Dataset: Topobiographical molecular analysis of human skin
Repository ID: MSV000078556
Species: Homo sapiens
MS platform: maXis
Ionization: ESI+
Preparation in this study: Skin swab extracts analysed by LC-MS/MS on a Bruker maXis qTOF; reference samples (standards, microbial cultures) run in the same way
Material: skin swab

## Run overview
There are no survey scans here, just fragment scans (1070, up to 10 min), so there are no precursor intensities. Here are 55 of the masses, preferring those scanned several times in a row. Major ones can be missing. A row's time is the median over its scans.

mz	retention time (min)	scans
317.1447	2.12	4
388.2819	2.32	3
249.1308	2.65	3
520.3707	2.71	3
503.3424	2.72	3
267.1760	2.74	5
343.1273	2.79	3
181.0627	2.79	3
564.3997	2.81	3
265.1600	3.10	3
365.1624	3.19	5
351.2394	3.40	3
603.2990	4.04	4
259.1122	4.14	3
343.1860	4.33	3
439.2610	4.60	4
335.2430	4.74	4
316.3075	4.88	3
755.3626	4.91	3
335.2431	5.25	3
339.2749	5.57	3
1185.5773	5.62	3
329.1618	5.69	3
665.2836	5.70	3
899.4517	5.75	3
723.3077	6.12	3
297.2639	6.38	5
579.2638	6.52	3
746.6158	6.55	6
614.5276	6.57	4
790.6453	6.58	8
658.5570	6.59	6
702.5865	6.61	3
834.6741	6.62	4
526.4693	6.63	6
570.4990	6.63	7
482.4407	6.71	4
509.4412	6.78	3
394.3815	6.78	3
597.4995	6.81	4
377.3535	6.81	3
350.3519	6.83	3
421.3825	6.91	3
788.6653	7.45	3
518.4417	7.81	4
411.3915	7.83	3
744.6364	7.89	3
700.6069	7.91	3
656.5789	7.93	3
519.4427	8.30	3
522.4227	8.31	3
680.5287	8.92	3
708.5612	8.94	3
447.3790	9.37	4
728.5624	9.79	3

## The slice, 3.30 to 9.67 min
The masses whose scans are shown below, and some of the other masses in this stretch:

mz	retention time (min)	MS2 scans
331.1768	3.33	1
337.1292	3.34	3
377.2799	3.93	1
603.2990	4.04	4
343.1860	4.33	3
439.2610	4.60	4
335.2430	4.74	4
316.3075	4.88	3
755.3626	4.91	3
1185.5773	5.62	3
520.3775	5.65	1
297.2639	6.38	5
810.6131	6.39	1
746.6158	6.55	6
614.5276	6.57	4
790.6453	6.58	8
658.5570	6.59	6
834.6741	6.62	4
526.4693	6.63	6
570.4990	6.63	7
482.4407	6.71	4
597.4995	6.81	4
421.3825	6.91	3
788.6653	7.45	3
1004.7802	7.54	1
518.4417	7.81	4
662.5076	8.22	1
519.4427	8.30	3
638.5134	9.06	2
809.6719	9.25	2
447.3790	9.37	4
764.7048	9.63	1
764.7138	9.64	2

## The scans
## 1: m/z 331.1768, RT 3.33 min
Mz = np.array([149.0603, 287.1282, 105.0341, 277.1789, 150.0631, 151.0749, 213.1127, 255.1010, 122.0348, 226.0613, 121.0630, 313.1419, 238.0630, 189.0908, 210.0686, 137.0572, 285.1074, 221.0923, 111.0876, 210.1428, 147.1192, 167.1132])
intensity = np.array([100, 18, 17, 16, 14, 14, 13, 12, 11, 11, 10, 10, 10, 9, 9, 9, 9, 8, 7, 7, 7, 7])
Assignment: Ion formula probably C17H23N4O3+.
Peak assignments: 105.0341 = C7H5O+; 122.0348 = C5H4N3O+; 149.0603 = C9H9O2+ (loss of C8H14N4O); 151.0749 = C9H11O2+ (loss of C8H12N4O); 167.1132 = C4H15N4O3+ (loss of C13H8); 189.0908 = C12H13O2+ (loss of C5H10N4O); 213.1127 = C12H13N4+ (loss of C5H10O3)
Ranked candidates for C17H22N4O3 [M+H]+: CCCc1nn(C)c(C(N)=O)c1NC(=O)c1ccccc1OCC (0.45); none of these (0.55)

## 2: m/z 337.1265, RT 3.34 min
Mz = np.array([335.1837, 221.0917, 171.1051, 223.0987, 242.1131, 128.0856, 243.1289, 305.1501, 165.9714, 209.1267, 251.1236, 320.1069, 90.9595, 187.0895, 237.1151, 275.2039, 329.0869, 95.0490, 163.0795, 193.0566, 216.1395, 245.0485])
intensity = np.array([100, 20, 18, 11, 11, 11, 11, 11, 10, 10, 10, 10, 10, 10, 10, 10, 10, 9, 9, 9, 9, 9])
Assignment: Ion formula probably C15H22NaO7+. This spectrum alone may not be enough to confirm it.

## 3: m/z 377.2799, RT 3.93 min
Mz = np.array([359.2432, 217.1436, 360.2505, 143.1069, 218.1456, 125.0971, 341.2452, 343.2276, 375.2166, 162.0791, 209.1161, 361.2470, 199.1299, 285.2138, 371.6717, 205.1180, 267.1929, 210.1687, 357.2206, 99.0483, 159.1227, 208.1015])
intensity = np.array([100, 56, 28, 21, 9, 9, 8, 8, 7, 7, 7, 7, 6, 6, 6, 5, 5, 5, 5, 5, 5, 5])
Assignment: Ion formula probably C22H37N2O3+.
Peak assignments: 125.0971 = C8H13O+; 143.1069 = C8H15O2+; 199.1299 = C11H19O3+ (loss of C11H18N2); 209.1161 = C12H17O3+ (loss of C10H20N2); 267.1929 = C16H27O3+ (loss of C6H10N2); 285.2138 = C15H29N2O3+ (loss of C7H8); 360.2505 = C22H34NO3+ (loss of NH3)

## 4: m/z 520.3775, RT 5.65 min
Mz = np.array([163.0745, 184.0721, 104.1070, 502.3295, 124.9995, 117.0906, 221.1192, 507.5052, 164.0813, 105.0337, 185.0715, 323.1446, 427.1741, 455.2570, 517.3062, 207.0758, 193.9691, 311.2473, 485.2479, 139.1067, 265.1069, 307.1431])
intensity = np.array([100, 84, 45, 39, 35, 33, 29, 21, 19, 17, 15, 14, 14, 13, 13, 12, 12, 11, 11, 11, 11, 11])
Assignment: Ion formula probably C27H55NO6P+.
Peak assignments: 104.1070 = C5H14NO+; 105.0337 = C7H5O+; 117.0906 = C6H13O2+; 124.9995 = C2H6O4P+; 163.0745 = C10H11O2+; 184.0721 = C5H15NO4P+; 207.0758 = C8H16O4P+

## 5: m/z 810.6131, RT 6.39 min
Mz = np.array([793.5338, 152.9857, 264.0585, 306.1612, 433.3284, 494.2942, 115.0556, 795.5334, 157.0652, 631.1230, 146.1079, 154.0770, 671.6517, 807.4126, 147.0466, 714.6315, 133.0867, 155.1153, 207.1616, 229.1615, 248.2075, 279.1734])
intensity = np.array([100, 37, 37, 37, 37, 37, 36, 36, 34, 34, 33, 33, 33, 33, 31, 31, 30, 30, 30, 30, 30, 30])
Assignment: Ion formula probably C46H84NO10+. Another ion of the same compound would help confirm this.

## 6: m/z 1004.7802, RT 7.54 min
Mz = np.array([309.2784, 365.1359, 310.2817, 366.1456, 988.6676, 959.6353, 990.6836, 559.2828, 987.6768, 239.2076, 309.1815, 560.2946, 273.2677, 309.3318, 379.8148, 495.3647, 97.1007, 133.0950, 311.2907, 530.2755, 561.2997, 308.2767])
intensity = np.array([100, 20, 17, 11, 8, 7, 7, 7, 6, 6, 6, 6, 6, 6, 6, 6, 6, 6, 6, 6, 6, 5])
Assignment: Ion formula probably C61H107NNaO8+. Another ion of the same compound would help confirm this.
Peak assignments: 97.1007 = C7H13+; 309.2784 = C20H37O2+; 311.2907 = C20H39O2+

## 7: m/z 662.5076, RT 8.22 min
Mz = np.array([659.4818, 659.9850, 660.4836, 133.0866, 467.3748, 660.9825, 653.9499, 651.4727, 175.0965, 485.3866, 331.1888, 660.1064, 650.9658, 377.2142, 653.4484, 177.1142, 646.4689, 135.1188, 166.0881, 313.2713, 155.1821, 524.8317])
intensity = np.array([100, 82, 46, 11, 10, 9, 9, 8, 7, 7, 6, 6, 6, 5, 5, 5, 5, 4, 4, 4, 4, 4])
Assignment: Ion formula probably C36H70NO9+. What was isolated is the M+2 isotope of that ion.

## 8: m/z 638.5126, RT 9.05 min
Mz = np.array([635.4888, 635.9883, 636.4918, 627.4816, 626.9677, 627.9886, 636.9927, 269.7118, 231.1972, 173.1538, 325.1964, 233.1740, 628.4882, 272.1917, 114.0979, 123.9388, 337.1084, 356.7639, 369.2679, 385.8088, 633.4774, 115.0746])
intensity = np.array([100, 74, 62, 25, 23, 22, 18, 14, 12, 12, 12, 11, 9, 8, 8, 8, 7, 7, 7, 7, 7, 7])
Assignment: Ion formula probably C34H72NO9+. A better scan would help confirm this.

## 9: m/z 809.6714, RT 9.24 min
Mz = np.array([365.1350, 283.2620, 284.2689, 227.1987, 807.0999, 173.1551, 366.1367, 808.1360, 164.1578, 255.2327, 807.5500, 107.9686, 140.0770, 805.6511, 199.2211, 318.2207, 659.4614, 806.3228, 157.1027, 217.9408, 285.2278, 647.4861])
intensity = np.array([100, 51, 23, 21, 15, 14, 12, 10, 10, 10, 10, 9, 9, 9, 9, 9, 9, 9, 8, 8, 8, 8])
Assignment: Ion formula probably C56H86N2Na+. Another ion of the same compound would help confirm this.

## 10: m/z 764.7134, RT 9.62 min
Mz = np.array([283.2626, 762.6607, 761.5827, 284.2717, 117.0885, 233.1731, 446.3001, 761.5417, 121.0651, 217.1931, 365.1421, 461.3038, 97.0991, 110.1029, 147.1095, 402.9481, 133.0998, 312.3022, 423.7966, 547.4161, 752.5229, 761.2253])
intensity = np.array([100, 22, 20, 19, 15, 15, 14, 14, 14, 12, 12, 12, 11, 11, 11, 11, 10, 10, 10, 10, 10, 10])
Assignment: Ion formula probably C48H94NO5+.

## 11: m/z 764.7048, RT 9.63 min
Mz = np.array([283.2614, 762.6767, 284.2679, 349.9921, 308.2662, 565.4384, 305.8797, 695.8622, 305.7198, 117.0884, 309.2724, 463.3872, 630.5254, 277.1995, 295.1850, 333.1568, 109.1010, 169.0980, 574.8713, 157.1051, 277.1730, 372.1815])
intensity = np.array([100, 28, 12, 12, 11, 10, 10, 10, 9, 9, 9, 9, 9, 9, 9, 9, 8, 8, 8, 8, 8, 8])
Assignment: Ion formula probably C48H94NO5+. A better scan would help confirm this.
Peak assignments: 109.1010 = C8H13+; 277.1995 = C14H29O5+; 283.2614 = C18H35O2+

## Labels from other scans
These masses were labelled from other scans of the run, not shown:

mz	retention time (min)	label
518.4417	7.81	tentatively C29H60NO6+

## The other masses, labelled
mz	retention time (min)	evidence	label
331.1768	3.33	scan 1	tentatively C17H23N4O3+
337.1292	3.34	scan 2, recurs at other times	tentatively C15H22NaO7+ (perhaps background, or a peak's tail)
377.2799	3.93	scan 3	tentatively C22H37N2O3+
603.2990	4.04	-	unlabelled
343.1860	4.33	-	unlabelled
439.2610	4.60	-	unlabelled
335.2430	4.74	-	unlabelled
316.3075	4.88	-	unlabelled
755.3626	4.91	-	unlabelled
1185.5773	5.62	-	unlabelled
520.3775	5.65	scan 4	tentatively C27H55NO6P+
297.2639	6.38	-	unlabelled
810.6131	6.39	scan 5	tentatively C46H84NO10+, in a PEG-type series, so probably a contaminant
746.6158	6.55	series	probably an ethoxylated polymer, one of a series with steps of C2H4O
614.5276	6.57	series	probably an ethoxylated polymer, one of a series with steps of C2H4O
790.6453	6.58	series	probably an ethoxylated polymer, one of a series with steps of C2H4O
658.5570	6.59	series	probably an ethoxylated polymer, one of a series with steps of C2H4O
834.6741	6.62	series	probably an ethoxylated polymer, one of a series with steps of C2H4O
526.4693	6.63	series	probably an ethoxylated polymer, one of a series with steps of C2H4O
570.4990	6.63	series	probably an ethoxylated polymer, one of a series with steps of C2H4O
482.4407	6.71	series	probably an ethoxylated polymer, one of a series with steps of C2H4O
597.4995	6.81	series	probably an ethoxylated polymer, one of a series with steps of C2H4O
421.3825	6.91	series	probably an ethoxylated polymer, one of a series with steps of C2H4O
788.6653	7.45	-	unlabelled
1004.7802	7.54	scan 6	tentatively C61H107NNaO8+
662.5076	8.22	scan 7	perhaps an isotope peak of C36H70NO9+
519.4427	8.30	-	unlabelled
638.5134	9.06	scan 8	tentatively C34H72NO9+
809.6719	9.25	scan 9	tentatively C56H86N2Na+
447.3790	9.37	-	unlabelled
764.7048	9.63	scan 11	tentatively C48H94NO5+
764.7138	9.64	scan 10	tentatively C48H94NO5+